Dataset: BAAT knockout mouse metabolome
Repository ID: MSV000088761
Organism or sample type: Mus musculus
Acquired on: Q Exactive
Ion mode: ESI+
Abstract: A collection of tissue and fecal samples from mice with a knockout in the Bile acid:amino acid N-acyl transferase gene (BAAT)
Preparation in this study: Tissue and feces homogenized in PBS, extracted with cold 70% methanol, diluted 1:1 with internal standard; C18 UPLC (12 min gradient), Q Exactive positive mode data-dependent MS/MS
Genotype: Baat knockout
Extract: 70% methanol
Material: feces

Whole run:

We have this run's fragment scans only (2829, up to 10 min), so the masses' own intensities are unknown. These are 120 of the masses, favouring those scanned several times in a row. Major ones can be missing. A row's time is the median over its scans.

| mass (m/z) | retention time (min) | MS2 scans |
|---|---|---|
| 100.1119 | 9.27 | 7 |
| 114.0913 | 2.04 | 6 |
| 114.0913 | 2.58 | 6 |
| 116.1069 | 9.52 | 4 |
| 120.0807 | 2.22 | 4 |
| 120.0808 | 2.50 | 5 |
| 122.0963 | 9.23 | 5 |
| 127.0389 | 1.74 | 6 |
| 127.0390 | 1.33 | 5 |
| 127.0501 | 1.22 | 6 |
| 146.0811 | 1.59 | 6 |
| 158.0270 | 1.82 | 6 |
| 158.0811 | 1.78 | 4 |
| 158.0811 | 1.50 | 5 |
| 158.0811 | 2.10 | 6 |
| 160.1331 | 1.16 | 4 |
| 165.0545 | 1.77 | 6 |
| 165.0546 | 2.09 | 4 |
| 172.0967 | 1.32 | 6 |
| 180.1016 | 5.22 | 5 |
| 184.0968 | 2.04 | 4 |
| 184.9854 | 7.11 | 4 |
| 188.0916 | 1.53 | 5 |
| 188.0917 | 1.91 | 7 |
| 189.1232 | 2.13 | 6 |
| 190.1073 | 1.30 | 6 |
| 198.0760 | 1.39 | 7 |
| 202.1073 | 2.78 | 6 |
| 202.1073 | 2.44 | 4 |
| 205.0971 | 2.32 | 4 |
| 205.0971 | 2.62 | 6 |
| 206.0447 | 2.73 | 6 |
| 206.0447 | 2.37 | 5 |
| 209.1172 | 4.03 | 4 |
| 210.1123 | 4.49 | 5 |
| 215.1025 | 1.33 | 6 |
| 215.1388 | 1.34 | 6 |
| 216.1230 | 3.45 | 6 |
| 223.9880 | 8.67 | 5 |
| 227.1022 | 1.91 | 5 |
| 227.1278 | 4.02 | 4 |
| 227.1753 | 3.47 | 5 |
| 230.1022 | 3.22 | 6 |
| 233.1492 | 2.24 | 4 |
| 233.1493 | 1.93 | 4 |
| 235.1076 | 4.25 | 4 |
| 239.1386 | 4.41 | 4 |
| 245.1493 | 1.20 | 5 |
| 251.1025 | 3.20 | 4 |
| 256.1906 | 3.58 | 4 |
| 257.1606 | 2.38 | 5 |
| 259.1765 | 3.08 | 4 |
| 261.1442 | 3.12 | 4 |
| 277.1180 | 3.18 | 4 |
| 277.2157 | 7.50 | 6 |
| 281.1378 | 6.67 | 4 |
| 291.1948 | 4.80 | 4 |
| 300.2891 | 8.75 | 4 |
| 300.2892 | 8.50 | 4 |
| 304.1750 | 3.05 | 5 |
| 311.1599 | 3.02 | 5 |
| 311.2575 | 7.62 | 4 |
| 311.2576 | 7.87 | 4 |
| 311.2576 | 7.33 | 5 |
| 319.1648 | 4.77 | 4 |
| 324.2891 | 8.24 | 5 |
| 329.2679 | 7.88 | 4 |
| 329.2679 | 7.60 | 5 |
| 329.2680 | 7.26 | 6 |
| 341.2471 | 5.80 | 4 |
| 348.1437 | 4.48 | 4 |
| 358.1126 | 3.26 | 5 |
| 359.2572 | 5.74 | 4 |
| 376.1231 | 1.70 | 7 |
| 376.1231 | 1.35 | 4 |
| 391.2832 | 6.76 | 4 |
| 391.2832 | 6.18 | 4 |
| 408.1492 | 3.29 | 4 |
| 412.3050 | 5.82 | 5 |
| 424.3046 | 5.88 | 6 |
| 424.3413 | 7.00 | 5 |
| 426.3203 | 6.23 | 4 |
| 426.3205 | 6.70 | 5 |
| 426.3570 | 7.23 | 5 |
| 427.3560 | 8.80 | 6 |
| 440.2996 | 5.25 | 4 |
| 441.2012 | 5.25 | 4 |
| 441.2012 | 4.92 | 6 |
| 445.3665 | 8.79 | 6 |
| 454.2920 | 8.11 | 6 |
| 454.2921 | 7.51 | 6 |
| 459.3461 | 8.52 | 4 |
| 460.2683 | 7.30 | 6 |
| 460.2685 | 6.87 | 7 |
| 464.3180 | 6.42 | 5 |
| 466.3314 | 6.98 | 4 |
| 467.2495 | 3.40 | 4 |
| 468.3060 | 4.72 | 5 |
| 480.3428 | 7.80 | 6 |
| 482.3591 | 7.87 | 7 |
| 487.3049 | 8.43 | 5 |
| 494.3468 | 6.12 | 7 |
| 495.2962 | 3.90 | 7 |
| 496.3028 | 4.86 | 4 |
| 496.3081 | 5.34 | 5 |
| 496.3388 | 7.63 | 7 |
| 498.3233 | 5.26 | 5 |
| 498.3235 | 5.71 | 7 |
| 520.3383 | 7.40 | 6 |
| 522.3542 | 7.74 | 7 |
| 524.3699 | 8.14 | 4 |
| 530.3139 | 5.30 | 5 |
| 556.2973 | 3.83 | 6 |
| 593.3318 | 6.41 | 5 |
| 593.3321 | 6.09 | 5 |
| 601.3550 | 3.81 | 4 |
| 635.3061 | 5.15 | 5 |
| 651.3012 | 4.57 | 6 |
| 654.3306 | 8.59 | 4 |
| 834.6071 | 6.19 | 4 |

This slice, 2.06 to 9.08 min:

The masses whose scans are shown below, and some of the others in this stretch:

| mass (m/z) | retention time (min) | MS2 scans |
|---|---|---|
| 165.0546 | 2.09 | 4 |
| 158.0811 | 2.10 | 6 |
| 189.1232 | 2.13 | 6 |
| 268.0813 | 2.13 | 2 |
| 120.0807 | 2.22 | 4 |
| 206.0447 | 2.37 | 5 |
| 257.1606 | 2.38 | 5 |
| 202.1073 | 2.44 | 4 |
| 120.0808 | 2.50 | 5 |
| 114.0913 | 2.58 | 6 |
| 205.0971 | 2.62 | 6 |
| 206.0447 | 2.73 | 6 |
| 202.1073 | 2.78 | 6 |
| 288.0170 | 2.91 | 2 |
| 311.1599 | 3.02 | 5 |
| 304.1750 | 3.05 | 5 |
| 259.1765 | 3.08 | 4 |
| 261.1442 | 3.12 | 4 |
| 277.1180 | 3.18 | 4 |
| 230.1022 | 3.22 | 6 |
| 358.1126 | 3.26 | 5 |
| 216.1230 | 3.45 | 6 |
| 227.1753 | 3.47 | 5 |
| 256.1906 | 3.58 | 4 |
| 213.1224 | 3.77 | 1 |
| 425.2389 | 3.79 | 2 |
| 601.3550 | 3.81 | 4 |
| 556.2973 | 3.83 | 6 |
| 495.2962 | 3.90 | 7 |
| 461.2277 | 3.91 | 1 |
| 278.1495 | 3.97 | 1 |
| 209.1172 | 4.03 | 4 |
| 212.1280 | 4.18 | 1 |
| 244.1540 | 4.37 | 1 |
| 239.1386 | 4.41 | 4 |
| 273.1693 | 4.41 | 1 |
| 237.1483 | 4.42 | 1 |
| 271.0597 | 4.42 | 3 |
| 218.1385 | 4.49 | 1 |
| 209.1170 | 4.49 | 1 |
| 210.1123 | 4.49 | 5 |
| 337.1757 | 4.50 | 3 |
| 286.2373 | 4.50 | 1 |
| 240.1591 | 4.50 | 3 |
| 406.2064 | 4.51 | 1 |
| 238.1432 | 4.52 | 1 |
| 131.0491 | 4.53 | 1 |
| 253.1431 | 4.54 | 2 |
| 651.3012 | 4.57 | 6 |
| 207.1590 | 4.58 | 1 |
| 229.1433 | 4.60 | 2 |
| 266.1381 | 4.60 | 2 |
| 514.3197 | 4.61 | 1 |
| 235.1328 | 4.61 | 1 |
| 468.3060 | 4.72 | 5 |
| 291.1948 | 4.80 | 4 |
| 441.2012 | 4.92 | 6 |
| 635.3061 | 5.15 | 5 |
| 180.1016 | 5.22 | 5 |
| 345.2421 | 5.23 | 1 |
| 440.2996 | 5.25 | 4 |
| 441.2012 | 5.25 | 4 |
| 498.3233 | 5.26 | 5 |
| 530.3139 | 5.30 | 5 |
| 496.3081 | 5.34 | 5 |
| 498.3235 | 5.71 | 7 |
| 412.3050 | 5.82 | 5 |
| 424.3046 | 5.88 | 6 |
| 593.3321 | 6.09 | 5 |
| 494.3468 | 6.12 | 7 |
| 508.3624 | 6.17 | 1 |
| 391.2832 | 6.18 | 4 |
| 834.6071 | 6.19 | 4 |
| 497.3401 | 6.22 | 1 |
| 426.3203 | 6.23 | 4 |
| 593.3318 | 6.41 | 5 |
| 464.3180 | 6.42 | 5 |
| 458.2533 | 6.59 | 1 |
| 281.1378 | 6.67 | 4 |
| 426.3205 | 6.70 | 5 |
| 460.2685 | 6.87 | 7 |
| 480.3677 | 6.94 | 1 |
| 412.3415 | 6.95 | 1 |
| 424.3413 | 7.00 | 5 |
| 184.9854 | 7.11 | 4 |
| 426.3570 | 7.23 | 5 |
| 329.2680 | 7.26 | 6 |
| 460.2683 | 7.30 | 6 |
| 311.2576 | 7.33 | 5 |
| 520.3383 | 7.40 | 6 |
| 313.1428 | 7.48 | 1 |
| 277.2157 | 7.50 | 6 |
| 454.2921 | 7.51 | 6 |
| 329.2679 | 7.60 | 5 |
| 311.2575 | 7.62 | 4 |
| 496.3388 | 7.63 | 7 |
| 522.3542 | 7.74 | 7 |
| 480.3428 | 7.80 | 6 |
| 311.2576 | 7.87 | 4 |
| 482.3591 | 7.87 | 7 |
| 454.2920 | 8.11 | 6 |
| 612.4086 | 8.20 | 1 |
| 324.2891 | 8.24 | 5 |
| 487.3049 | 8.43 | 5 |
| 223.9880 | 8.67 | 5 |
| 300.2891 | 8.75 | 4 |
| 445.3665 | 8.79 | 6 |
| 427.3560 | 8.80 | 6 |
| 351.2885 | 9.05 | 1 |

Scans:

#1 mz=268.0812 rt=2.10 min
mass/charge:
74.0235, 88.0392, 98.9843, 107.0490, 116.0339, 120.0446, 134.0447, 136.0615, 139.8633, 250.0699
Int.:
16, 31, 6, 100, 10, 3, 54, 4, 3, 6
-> Likely formula C12H13NO6 ([M+H]+, ion C12H14NO6+). (p = 1.00).
Peak assignments: m/z 250.0699 C12H12NO5+; m/z 134.0447 C4H8NO4+; m/z 116.0339 C4H6NO3+; m/z 107.0490 C7H7O+; m/z 88.0392 C3H6NO2+; m/z 74.0235 C2H4NO2+
Structure candidates for C12H13NO6 [M+H]+, most likely first: 2-[[2-(4-hydroxyphenyl)acetyl]amino]butanedioic acid, O=C(O)CC(NC(=O)Cc1ccc(O)cc1)C(=O)O (in silico): 0.21; not listed: 0.79

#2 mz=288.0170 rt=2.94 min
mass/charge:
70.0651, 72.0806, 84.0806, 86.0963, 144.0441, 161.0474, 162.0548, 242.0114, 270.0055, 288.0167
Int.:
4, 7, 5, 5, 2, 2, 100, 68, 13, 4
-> Likely formula C10H9NO7S ([M+H]+, ion C10H10NO7S+). (p = 0.98).
Peak assignments: m/z 288.0167 C10H10NO7S+ precursor; m/z 270.0055 C10H8NO6S+; m/z 242.0114 C9H8NO5S+; m/z 162.0548 C9H8NO2+
Structure candidates for C10H9NO7S [M+H]+, most likely first: O=C(O)CC1C(=O)Nc2ccc(OS(=O)(=O)O)cc21 (in silico): 0.14; not listed: 0.86

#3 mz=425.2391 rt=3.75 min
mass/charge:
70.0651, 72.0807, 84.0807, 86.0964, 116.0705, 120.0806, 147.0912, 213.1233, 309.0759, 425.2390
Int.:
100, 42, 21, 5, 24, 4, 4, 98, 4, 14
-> The ion is C20H33N4O6+. (p = 0.99).
Peak assignments: m/z 425.2390 C20H33N4O6+ precursor; m/z 213.1233 C10H17N2O3+; m/z 147.0912 C9H11N2+; m/z 120.0806 C8H10N+; m/z 116.0705 C5H10NO2+; m/z 86.0964 C5H12N+; m/z 84.0807 C5H10N+; m/z 72.0807 C4H10N+; m/z 70.0651 C4H8N+

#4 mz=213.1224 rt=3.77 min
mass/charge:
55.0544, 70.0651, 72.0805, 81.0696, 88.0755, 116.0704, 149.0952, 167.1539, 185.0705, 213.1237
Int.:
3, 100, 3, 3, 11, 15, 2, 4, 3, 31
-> [M+H]+ of C10H16N2O3; a weak lead is Pro-Pro, O=C(O)C1CCCN1C(=O)C1CCCN1 or something close to it. (p = 0.57). Class: Carboxylic acids and derivatives.
Peak assignments: m/z 213.1237 C10H17N2O3+ precursor; m/z 116.0704 C5H10NO2+; m/z 88.0755 C4H10NO+; m/z 70.0651 C4H8N+

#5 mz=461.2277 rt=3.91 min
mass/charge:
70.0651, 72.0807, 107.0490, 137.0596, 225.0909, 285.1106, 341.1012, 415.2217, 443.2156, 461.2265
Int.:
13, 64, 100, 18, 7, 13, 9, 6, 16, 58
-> Ion C24H33N2O7+; neutral C24H32N2O7, RDBE 10; structure open.
Peak assignments: m/z 461.2265 C24H33N2O7+ precursor; m/z 443.2156 C24H31N2O6+; m/z 415.2217 C23H31N2O5+; m/z 225.0909 C15H13O2+; m/z 137.0596 C8H9O2+; m/z 107.0490 C7H7O+; m/z 72.0807 C4H10N+; m/z 70.0651 C4H8N+

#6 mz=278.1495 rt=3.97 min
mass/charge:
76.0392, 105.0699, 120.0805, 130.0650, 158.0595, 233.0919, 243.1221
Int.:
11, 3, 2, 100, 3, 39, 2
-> Likely formula C14H16N2O3 ([M+NH4]+, ion C14H20N3O3+). (p = 0.77).
Peak assignments: m/z 233.0919 C12H13N2O3+; m/z 130.0650 C9H8N+; m/z 76.0392 C2H6NO2+

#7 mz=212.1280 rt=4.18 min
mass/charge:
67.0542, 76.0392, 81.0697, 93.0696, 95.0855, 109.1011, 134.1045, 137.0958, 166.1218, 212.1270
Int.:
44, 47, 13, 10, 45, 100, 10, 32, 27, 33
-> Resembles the [M+H]+ spectrum of *N=CC(=O)O with * = one 8:1 acyl chain (m/z 198.1125); the precursor differs by +CH2. So [M+H]+ of C11H17NO3. Likely change: one more CH2 (methylated form or homolog). The formula is firmer than the structure.
Peak assignments: m/z 212.1270 C11H18NO3+ precursor; m/z 166.1218 C10H16NO+; m/z 137.0958 C9H13O+; m/z 109.1011 C8H13+; m/z 95.0855 C7H11+; m/z 93.0696 C7H9+; m/z 81.0697 C6H9+; m/z 76.0392 C2H6NO2+; m/z 67.0542 C5H7+

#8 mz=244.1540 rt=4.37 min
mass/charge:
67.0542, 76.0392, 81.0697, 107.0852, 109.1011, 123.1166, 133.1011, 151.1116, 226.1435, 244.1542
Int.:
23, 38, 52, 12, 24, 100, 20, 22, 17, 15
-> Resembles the [M+H]+ spectrum of 3-hydroxynonanoyl glycine (CCCCCCC(O)CC(=O)NCC(=O)O, m/z 232.1543); the precursor differs by +C. So [M+H]+ of C12H21NO4. The scaffold is a hypothesis.
Peak assignments: m/z 244.1542 C12H22NO4+ precursor; m/z 226.1435 C12H20NO3+; m/z 151.1116 C10H15O+; m/z 133.1011 C10H13+; m/z 123.1166 C9H15+; m/z 109.1011 C8H13+; m/z 107.0852 C8H11+; m/z 81.0697 C6H9+; m/z 76.0392 C2H6NO2+; m/z 67.0542 C5H7+

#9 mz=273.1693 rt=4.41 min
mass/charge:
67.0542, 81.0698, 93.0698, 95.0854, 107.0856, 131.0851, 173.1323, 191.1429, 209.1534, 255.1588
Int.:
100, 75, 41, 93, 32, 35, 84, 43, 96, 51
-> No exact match. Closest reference: a known compound, O=C(O)CCCCCCCCCCC(=O)CCCCC(=O)O ([M+H]+ 315.2166), shifted by -42.0470 (-C3H6). That gives C14H24O5 ([M+H]+). Likely change: C3H6 fewer (shorter chain). The formula is firmer than the structure.
Peak assignments: m/z 255.1588 C14H23O4+; m/z 209.1534 C13H21O2+; m/z 191.1429 C13H19O+; m/z 173.1323 C13H17+; m/z 131.0851 C10H11+; m/z 107.0856 C8H11+; m/z 95.0854 C7H11+; m/z 93.0698 C7H9+; m/z 81.0698 C6H9+; m/z 67.0542 C5H7+

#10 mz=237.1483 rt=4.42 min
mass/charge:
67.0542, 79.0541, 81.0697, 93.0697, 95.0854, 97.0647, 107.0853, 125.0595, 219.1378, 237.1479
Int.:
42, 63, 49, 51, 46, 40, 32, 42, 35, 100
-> Elutes with scan 9, and together they fit one molecule, C14H24O5, as [M+H]+ there and [M+H-2H2O]+ here. That would make the ion C14H21O3+.
Peak assignments: m/z 237.1479 C14H21O3+ precursor; m/z 219.1378 C14H19O2+; m/z 125.0595 C7H9O2+; m/z 107.0853 C8H11+; m/z 97.0647 C6H9O+; m/z 95.0854 C7H11+; m/z 93.0697 C7H9+; m/z 81.0697 C6H9+; m/z 79.0541 C6H7+; m/z 67.0542 C5H7+

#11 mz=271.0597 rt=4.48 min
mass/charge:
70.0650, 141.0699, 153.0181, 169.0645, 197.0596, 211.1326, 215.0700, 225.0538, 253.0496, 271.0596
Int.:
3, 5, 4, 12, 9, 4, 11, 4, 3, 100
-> The ion is best explained as C15H11O5+.
Peak assignments: m/z 271.0596 C15H11O5+ precursor; m/z 253.0496 C15H9O4+; m/z 225.0538 C14H9O3+; m/z 215.0700 C13H11O3+; m/z 197.0596 C13H9O2+; m/z 169.0645 C12H9O+; m/z 153.0181 C7H5O4+; m/z 141.0699 C11H9+

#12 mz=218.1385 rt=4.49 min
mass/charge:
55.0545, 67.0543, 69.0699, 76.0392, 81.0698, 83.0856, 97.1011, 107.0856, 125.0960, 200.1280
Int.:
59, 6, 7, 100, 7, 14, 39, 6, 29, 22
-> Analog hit: 3-hydroxynonanoyl glycine | CCCCCCC(O)CC(=O)NCC(=O)O | [M+H]+ | delta -14.0157 | -CH2. Formula C10H19NO4, [M+H]+. Likely change: one CH2 fewer (demethylated form or lower homolog). The scaffold is a hypothesis.
Peak assignments: m/z 200.1280 C10H18NO3+; m/z 125.0960 C8H13O+; m/z 107.0856 C8H11+; m/z 97.1011 C7H13+; m/z 83.0856 C6H11+; m/z 81.0698 C6H9+; m/z 76.0392 C2H6NO2+; m/z 69.0699 C5H9+; m/z 67.0543 C5H7+; m/z 55.0545 C4H7+

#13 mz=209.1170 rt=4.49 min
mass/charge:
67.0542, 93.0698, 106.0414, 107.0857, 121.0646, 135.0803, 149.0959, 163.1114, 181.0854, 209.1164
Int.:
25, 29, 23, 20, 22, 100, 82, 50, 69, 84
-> The ion is C12H17O3+. (p = 1.00).
Peak assignments: m/z 209.1164 C12H17O3+ precursor; m/z 181.0854 C10H13O3+; m/z 163.1114 C11H15O+; m/z 149.0959 C10H13O+; m/z 135.0803 C9H11O+; m/z 121.0646 C8H9O+; m/z 107.0857 C8H11+; m/z 106.0414 C7H6O+•; m/z 93.0698 C7H9+; m/z 67.0542 C5H7+

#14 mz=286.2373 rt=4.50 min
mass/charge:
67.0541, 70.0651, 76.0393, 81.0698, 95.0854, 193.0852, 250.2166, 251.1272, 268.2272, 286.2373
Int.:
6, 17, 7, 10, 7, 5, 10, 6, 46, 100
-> Likely formula C16H31NO3 ([M+H]+, ion C16H32NO3+). (p = 0.93).
Peak assignments: m/z 286.2373 C16H32NO3+ precursor; m/z 268.2272 C16H30NO2+; m/z 250.2166 C16H28NO+; m/z 95.0854 C7H11+; m/z 81.0698 C6H9+; m/z 76.0393 C2H6NO2+; m/z 70.0651 C4H8N+; m/z 67.0541 C5H7+
Structure candidates for C16H31NO3 [M+H]+, most likely first: CC1NC(CCCCCCCCCC(=O)O)CCC1O (in silico): 0.19; not listed: 0.81

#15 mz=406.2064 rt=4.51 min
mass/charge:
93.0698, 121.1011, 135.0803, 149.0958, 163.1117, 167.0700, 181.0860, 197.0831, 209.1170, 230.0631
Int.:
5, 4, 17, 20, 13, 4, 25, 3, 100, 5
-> Likely formula C18H28O9 ([M+NH4]+, ion C18H32NO9+). (p = 0.93). Class: Fatty Acyls.
Peak assignments: m/z 209.1170 C12H17O3+; m/z 181.0860 C10H13O3+; m/z 163.1117 C11H15O+; m/z 149.0958 C10H13O+; m/z 135.0803 C9H11O+; m/z 121.1011 C9H13+; m/z 93.0698 C7H9+
Structure candidates for C18H28O9 [M+NH4]+, most likely first: CC=CC(CC1C(=O)CCC1CC(=O)O)OC1OC(CO)C(O)C(O)C1O: 0.08; 12:4+3O fatty acyl hexoside, O=C(O)CC1CCC(=O)C1CC=CCCOC1OC(CO)C(O)C(O)C1O: 0.03; not listed: 0.89

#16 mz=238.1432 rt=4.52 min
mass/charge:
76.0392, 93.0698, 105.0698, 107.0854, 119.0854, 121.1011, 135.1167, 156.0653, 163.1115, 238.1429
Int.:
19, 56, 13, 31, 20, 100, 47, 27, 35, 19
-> The ion is C13H20NO3+. (p = 0.99).
Peak assignments: m/z 238.1429 C13H20NO3+ precursor; m/z 163.1115 C11H15O+; m/z 156.0653 C7H10NO3+; m/z 135.1167 C10H15+; m/z 121.1011 C9H13+; m/z 119.0854 C9H11+; m/z 107.0854 C8H11+; m/z 105.0698 C8H9+; m/z 93.0698 C7H9+; m/z 76.0392 C2H6NO2+

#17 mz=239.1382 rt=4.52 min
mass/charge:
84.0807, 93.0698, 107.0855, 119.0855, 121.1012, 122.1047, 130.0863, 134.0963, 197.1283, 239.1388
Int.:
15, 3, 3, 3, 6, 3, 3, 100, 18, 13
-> Likely formula C12H18N2O3 ([M+H]+, ion C12H19N2O3+). (p = 0.98).
Peak assignments: m/z 239.1388 C12H19N2O3+ precursor; m/z 197.1283 C10H17N2O2+; m/z 134.0963 C9H12N+; m/z 121.1012 C9H13+; m/z 84.0807 C5H10N+
Structure candidates for C12H18N2O3 [M+H]+, most likely first: CC(=O)NC(CCCCn1cccc1)C(=O)O (in silico): 0.20; not listed: 0.80

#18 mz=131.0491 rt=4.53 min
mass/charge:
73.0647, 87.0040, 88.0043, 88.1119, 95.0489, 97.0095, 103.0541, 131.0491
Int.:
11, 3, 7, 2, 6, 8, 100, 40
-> The ion is C9H7O+. May be an in-source fragment. (p = 0.99).
Peak assignments: m/z 131.0491 C9H7O+ precursor; m/z 103.0541 C8H7+

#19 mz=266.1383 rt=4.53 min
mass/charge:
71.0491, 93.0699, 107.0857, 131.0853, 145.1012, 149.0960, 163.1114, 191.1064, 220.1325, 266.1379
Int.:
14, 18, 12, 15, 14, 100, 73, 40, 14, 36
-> The ion is C14H20NO4+. (p = 0.99). Class: Carboxylic acids and derivatives.
Peak assignments: m/z 266.1379 C14H20NO4+ precursor; m/z 220.1325 C13H18NO2+; m/z 191.1064 C12H15O2+; m/z 163.1114 C11H15O+; m/z 149.0960 C10H13O+; m/z 145.1012 C11H13+; m/z 131.0853 C10H11+; m/z 107.0857 C8H11+; m/z 93.0699 C7H9+; m/z 71.0491 C4H7O+

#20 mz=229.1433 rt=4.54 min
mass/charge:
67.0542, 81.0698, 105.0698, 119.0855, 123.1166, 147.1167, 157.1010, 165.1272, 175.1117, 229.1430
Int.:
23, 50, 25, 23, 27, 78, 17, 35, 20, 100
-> Lipid FA 12:2;O2 (C12H20O4, [M+H]+), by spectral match. Compound class: fatty acid.
Peak assignments: m/z 229.1430 C12H21O4+ precursor; m/z 175.1117 C12H15O+; m/z 165.1272 C11H17O+; m/z 157.1010 C12H13+; m/z 147.1167 C11H15+; m/z 123.1166 C9H15+; m/z 119.0855 C9H11+; m/z 105.0698 C8H9+; m/z 81.0698 C6H9+; m/z 67.0542 C5H7+

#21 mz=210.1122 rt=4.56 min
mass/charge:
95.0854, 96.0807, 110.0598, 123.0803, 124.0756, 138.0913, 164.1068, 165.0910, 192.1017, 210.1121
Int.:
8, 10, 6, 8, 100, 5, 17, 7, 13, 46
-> Likely formula C11H15NO3 ([M+H]+, ion C11H16NO3+). (p = 0.77).
Peak assignments: m/z 210.1121 C11H16NO3+ precursor; m/z 192.1017 C11H14NO2+; m/z 165.0910 C10H13O2+; m/z 164.1068 C10H14NO+; m/z 138.0913 C8H12NO+; m/z 124.0756 C7H10NO+; m/z 123.0803 C8H11O+; m/z 110.0598 C6H8NO+; m/z 96.0807 C6H10N+; m/z 95.0854 C7H11+

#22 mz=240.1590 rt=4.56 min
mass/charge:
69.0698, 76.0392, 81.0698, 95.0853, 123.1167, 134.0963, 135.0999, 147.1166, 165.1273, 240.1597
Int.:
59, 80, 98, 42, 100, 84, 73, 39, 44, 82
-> Likely formula C13H21NO3 ([M+H]+, ion C13H22NO3+). (p = 0.71). Class: Carboxylic acids and derivatives.
Peak assignments: m/z 240.1597 C13H22NO3+ precursor; m/z 165.1273 C11H17O+; m/z 147.1166 C11H15+; m/z 134.0963 C9H12N+; m/z 123.1167 C9H15+; m/z 95.0853 C7H11+; m/z 81.0698 C6H9+; m/z 76.0392 C2H6NO2+; m/z 69.0698 C5H9+
Structure candidates for C13H21NO3 [M+H]+, most likely first: CC(C)=CCCC(C)=CCC(=O)NCC(=O)O (in silico): 0.14; not listed: 0.86

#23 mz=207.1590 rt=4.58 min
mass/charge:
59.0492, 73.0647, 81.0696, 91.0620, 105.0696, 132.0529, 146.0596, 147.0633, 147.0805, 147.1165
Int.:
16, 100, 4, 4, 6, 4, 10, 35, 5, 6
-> Likely formula C10H22O4 ([M+H]+, ion C10H23O4+). (p = 0.95). Class: Organooxygen compounds.
Peak assignments: m/z 105.0696 C8H9+; m/z 73.0647 C4H9O+; m/z 59.0492 C3H7O+
Structure candidates for C10H22O4 [M+H]+, most likely first: COCC(C)OCC(C)OCC(C)O: 0.41; 2-[2-(2-methoxypropoxy)propoxy]propan-1-ol, COC(C)COC(C)COC(C)CO: 0.08; 3-[3-(3-methoxypropoxy)propoxy]propan-1-ol, COCCCOCCCOCCCO: 0.05; not listed: 0.46

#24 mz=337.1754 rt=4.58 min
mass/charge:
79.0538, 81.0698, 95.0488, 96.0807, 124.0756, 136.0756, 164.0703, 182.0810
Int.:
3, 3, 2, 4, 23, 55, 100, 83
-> The ion is C17H25N2O5+. This ion alone may not settle the call. (p = 0.91).
Peak assignments: m/z 182.0810 C9H12NO3+; m/z 164.0703 C9H10NO2+; m/z 136.0756 C8H10NO+; m/z 124.0756 C7H10NO+

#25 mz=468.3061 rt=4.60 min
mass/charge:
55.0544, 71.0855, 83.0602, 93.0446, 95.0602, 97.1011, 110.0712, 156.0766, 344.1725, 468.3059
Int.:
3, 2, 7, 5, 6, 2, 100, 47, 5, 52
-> Likely formula C24H41N3O6 ([M+H]+, ion C24H42N3O6+). (p = 0.95). Class: Carboxylic acids and derivatives.
Peak assignments: m/z 468.3059 C24H42N3O6+ precursor; m/z 156.0766 C6H10N3O2+; m/z 110.0712 C5H8N3+; m/z 95.0602 C5H7N2+; m/z 93.0446 C5H5N2+; m/z 83.0602 C4H7N2+

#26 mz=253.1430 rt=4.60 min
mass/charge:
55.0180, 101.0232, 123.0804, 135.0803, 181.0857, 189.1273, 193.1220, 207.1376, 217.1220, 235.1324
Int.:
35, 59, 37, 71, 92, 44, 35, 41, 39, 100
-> The ion is C14H21O4+. (p = 0.98).
Peak assignments: m/z 235.1324 C14H19O3+; m/z 217.1220 C14H17O2+; m/z 207.1376 C13H19O2+; m/z 193.1220 C12H17O2+; m/z 189.1273 C13H17O+; m/z 181.0857 C10H13O3+; m/z 135.0803 C9H11O+; m/z 123.0804 C8H11O+; m/z 101.0232 C4H5O3+; m/z 55.0180 C3H3O+

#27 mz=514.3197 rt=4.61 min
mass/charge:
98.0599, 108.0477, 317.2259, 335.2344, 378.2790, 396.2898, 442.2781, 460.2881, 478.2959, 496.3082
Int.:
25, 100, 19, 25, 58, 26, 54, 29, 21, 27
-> Likely formula C27H47NO6S ([M+H]+, ion C27H48NO6S+). (p = 0.95). Class: Steroids and steroid derivatives.
Peak assignments: m/z 496.3082 C27H46NO5S+; m/z 460.2881 C27H42NO3S+; m/z 442.2781 C27H40NO2S+; m/z 396.2898 C26H38NO2+; m/z 378.2790 C26H36NO+; m/z 317.2259 C24H29+; m/z 108.0477 C3H10NOS+; m/z 98.0599 C5H8NO+
Structure candidates for C27H47NO6S [M+H]+, most likely first: CC(CCC(=O)NCCS(C)=O)C1CCC2C3C(O)C(O)C4CC(O)CCC4(C)C3CC(O)C12C (in silico): 0.12; not listed: 0.88

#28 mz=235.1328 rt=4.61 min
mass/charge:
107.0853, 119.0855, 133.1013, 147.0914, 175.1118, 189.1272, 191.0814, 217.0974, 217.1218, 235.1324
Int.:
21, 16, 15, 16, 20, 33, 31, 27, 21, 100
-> The ion is C14H19O3+. (p = 1.00).
Peak assignments: m/z 235.1324 C14H19O3+ precursor; m/z 217.1218 C14H17O2+; m/z 189.1272 C13H17O+; m/z 175.1118 C12H15O+; m/z 133.1013 C10H13+; m/z 119.0855 C9H11+; m/z 107.0853 C8H11+

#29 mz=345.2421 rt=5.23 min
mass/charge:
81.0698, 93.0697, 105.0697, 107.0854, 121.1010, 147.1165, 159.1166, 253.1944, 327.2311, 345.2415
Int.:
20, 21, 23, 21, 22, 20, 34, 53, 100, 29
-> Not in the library, but it fragments like pregnenolone (CC(=O)C1CCC2C3CC=C4CC(O)CCC4(C)C3CCC12C) offset by +27.9949 = +CO. That gives C22H32O3 ([M+H]+). The scaffold is a hypothesis.
Peak assignments: m/z 345.2415 C22H33O3+ precursor; m/z 327.2311 C22H31O2+; m/z 159.1166 C12H15+; m/z 147.1165 C11H15+; m/z 121.1010 C9H13+; m/z 107.0854 C8H11+; m/z 105.0697 C8H9+; m/z 93.0697 C7H9+; m/z 81.0698 C6H9+

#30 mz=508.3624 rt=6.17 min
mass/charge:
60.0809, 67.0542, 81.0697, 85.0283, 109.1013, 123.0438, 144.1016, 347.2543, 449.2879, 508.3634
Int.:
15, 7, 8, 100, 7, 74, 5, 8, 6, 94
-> Fragments are those of a acylcarnitine. Mass fits CAR 22:4;O2, C29H49NO6, as [M+H]+. The places of the oxygens and of any double bond are not determined.
Peak assignments: m/z 508.3634 C29H50NO6+ precursor; m/z 449.2879 C26H41O6+; m/z 144.1016 C7H14NO2+; m/z 123.0438 C7H7O2+; m/z 109.1013 C8H13+; m/z 85.0283 C4H5O2+; m/z 81.0697 C6H9+; m/z 67.0542 C5H7+; m/z 60.0809 C3H10N+

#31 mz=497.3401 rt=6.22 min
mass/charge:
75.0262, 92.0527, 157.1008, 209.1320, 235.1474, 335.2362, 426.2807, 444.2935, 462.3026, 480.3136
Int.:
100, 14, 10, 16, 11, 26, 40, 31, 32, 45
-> The ion is C27H49N2O4S+. (p = 0.98). Class: Steroids and steroid derivatives.
Peak assignments: m/z 480.3136 C27H46NO4S+; m/z 462.3026 C27H44NO3S+; m/z 444.2935 C27H42NO2S+; m/z 426.2807 C27H40NOS+; m/z 157.1008 C12H13+; m/z 92.0527 C3H10NS+; m/z 75.0262 C3H7S+

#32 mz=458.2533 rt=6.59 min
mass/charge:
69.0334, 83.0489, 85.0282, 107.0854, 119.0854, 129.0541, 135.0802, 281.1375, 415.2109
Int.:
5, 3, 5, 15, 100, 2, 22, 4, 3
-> Level 4: C25H33N5O2 | [M+Na]+.
Peak assignments: m/z 135.0802 C9H11O+; m/z 119.0854 C9H11+; m/z 107.0854 C8H11+; m/z 85.0282 C4H5O2+; m/z 69.0334 C4H5O+

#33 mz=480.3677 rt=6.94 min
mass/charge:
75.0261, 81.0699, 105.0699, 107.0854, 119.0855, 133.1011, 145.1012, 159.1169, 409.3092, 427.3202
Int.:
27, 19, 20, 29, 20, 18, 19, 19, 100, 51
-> Level 3: related to the [M+NH4]+ ion of 3-Dehydrocholic acid, CC(CCC(=O)O)C1CCC2C3C(O)CC4CC(=O)CCC4(C)C3CC(O)C12C, with +C4H8 (+56.0626 Da). Ion C28H50NO5+, neutral C28H46O5. The scaffold is a hypothesis.
Peak assignments: m/z 427.3202 C28H43O3+; m/z 409.3092 C28H41O2+; m/z 159.1169 C12H15+; m/z 145.1012 C11H13+; m/z 133.1011 C10H13+; m/z 119.0855 C9H11+; m/z 107.0854 C8H11+; m/z 105.0699 C8H9+; m/z 81.0699 C6H9+

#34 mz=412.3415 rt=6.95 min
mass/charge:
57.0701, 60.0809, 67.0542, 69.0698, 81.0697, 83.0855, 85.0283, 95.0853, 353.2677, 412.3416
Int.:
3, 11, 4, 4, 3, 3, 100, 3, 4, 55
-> Fragments are those of a acylcarnitine. Mass fits CAR 17:1, C24H45NO4, as [M+H]+.
Peak assignments: m/z 412.3416 C24H46NO4+ precursor; m/z 85.0283 C4H5O2+; m/z 60.0809 C3H10N+

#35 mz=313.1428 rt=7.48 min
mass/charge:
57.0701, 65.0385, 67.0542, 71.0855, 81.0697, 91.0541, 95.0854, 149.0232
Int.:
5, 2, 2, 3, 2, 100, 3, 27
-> Benzyl butyl phthalate, CCCCOC(=O)c1ccccc1C(=O)OCc1ccccc1 or a close isomer (C19H20O4, [M+H]+). (p = 0.94). Class: Benzene and substituted derivatives.
Peak assignments: m/z 149.0232 C8H5O3+; m/z 91.0541 C7H7+; m/z 57.0701 C4H9+

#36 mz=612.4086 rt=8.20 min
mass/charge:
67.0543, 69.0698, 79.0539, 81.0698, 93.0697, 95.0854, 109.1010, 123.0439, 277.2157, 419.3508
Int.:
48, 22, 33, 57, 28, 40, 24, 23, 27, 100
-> Likely formula C33H54O9 ([M+NH4]+, ion C33H58NO9+). (p = 0.90).
Peak assignments: m/z 419.3508 C27H47O3+; m/z 277.2157 C18H29O2+; m/z 123.0439 C7H7O2+; m/z 109.1010 C8H13+; m/z 95.0854 C7H11+; m/z 93.0697 C7H9+; m/z 81.0698 C6H9+; m/z 79.0539 C6H7+; m/z 69.0698 C5H9+; m/z 67.0543 C5H7+

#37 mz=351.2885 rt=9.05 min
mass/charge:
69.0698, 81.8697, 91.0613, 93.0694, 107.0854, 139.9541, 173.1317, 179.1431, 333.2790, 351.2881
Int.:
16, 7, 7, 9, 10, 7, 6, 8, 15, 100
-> The ion is C22H39O3+. (p = 0.95).
Peak assignments: m/z 351.2881 C22H39O3+ precursor; m/z 333.2790 C22H37O2+; m/z 179.1431 C12H19O+; m/z 173.1317 C13H17+; m/z 107.0854 C8H11+; m/z 93.0694 C7H9+; m/z 69.0698 C5H9+

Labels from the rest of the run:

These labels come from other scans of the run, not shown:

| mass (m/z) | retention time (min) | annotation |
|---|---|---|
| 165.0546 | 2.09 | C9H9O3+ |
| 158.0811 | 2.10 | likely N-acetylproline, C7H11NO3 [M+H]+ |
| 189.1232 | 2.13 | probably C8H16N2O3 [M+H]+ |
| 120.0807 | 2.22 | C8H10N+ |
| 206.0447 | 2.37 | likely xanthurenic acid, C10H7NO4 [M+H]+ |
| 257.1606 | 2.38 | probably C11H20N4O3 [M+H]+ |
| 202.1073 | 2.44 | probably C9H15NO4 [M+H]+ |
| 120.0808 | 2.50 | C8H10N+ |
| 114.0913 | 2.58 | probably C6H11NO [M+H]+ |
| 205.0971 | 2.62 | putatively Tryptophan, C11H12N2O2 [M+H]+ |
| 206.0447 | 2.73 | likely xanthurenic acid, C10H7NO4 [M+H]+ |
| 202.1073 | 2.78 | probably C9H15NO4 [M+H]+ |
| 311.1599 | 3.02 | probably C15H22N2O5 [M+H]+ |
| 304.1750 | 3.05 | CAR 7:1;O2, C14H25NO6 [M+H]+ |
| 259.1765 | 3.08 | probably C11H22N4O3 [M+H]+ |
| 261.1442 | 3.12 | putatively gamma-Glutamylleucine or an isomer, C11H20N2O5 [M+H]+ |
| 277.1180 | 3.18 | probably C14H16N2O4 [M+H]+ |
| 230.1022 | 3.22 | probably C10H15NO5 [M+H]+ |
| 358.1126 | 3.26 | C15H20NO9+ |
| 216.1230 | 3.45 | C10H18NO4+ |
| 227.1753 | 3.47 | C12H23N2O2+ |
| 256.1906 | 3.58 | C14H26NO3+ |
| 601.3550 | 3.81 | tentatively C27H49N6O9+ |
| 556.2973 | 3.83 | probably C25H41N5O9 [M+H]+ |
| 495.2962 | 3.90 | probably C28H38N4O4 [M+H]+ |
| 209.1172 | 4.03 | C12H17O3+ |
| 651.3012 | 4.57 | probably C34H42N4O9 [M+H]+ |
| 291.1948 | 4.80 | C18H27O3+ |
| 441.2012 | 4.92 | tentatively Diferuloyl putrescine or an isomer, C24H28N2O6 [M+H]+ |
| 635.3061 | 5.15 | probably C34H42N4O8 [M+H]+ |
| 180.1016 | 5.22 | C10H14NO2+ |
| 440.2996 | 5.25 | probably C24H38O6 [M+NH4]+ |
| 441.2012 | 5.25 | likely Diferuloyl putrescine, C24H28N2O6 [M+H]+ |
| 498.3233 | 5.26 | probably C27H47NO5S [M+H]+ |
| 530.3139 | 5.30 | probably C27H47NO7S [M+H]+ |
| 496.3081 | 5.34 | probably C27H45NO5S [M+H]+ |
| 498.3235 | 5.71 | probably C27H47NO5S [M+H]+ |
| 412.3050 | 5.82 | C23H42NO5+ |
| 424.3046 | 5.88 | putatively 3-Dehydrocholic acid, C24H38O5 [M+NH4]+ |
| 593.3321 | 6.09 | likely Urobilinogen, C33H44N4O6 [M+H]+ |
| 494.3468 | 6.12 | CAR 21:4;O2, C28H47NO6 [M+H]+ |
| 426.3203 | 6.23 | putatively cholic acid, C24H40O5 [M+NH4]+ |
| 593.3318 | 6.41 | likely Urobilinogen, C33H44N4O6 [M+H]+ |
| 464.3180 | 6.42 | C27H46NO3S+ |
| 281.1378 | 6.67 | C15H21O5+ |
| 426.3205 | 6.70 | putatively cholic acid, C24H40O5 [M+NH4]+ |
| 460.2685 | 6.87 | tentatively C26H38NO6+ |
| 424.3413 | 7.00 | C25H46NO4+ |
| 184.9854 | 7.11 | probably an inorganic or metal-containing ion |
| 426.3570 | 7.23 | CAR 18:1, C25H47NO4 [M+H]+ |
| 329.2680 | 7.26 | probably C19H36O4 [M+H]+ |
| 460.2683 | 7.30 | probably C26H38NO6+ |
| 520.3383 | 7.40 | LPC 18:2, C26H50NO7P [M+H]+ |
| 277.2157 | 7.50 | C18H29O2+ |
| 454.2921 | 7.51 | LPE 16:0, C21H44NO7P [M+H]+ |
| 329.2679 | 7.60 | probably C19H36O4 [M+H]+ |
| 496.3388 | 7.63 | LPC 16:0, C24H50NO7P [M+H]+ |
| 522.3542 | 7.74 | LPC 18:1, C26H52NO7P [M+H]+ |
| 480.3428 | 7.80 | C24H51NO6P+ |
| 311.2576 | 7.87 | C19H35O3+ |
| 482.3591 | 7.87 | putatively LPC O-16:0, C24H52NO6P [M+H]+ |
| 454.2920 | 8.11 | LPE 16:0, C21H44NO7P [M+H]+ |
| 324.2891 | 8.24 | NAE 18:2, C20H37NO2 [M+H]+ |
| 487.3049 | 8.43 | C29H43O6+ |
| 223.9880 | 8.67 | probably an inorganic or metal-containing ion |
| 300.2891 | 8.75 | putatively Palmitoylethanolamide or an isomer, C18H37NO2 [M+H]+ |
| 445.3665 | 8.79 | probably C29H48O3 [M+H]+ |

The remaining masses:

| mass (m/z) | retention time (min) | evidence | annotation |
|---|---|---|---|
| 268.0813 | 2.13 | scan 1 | probably C12H13NO6 [M+H]+ |
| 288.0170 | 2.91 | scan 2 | probably C10H9NO7S [M+H]+ |
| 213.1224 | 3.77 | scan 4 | tentatively Pro-Pro or an isomer, C10H16N2O3 [M+H]+ |
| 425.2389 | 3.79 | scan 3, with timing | probably [2M+H]+ of the molecule that gives 213.1224 (tentatively Pro-Pro or an isomer) |
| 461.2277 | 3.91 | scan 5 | C24H33N2O7+ |
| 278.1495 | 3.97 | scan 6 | probably C14H16N2O3 [M+NH4]+ |
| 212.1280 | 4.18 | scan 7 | probably C11H17NO3 [M+H]+ |
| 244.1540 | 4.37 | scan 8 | probably C12H21NO4 [M+H]+ |
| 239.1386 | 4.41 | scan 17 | probably C12H18N2O3 [M+H]+ |
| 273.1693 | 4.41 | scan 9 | probably C14H24O5 [M+H]+ |
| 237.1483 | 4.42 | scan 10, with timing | probably [M+H-2H2O]+ of the molecule that gives 273.1693 (C14H24O5) |
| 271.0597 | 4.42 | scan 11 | C15H11O5+ |
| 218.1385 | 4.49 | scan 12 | probably C10H19NO4 [M+H]+ |
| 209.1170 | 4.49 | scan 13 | C12H17O3+ |
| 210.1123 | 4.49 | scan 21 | probably C11H15NO3 [M+H]+ |
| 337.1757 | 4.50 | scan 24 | probably C17H25N2O5+ |
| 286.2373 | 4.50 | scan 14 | probably C16H31NO3 [M+H]+ |
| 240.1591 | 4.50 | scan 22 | probably C13H21NO3 [M+H]+ |
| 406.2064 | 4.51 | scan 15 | probably C18H28O9 [M+NH4]+ |
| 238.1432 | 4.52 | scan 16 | C13H20NO3+ |
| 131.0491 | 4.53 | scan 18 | C9H7O+ |
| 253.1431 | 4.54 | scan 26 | C14H21O4+ |
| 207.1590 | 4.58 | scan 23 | probably C10H22O4 [M+H]+ |
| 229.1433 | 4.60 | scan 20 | putatively FA 12:2;O2, C12H20O4 [M+H]+ |
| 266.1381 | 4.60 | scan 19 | C14H20NO4+ |
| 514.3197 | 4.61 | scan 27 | probably C27H47NO6S [M+H]+ |
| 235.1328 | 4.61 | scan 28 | C14H19O3+ |
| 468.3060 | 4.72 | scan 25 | probably C24H41N3O6 [M+H]+ |
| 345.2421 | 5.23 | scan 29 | probably C22H32O3 [M+H]+ |
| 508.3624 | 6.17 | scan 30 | CAR 22:4;O2, C29H49NO6 [M+H]+ |
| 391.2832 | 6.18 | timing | probably [M+H-H2O]+ of the molecule that gives 426.3203 (putatively cholic acid) |
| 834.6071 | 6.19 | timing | probably [2M+NH4]+ of the molecule that gives 426.3203 (putatively cholic acid) |
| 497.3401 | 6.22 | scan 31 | C27H49N2O4S+ |
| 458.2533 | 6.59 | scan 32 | probably C25H33N5O2 [M+Na]+ |
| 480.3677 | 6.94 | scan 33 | probably C28H46O5 [M+NH4]+ |
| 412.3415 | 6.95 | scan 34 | CAR 17:1, C24H45NO4 [M+H]+ |
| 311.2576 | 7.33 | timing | probably [M+H-H2O]+ of the molecule that gives 329.2680 (C19H36O4) |
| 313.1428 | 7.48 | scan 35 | Benzyl butyl phthalate or an isomer, C19H20O4 [M+H]+, usually a lab contaminant |
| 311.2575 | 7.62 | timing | probably [M+H-H2O]+ of the molecule that gives 329.2679 (C19H36O4) |
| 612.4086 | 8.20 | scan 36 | probably C33H54O9 [M+NH4]+ |
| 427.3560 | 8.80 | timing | probably [M+H-H2O]+ of the molecule that gives 445.3665 (C29H48O3) |
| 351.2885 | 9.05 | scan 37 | C22H39O3+ |

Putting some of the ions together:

- At 3.77 min, 2 masses probably come from one molecule, tentatively Pro-Pro or an isomer (C10H16N2O3): 213.1224 [M+H]+ and 425.2389 [2M+H]+.
- At 4.41 min, 2 masses probably come from one molecule, C14H24O5: 273.1693 [M+H]+ and 237.1483 [M+H-2H2O]+.
- At 6.23 min, 3 masses probably come from one molecule, putatively cholic acid (C24H40O5): 426.3203 [M+NH4]+, 391.2832 [M+H-H2O]+ and 834.6071 [2M+NH4]+.
- At 7.26 min, 2 masses probably come from one molecule, C19H36O4: 329.2680 [M+H]+ and 311.2576 [M+H-H2O]+.
- At 7.60 min, 2 masses probably come from one molecule, C19H36O4: 329.2679 [M+H]+ and 311.2575 [M+H-H2O]+.
- At 8.79 min, 2 masses probably come from one molecule, C29H48O3: 445.3665 [M+H]+ and 427.3560 [M+H-H2O]+.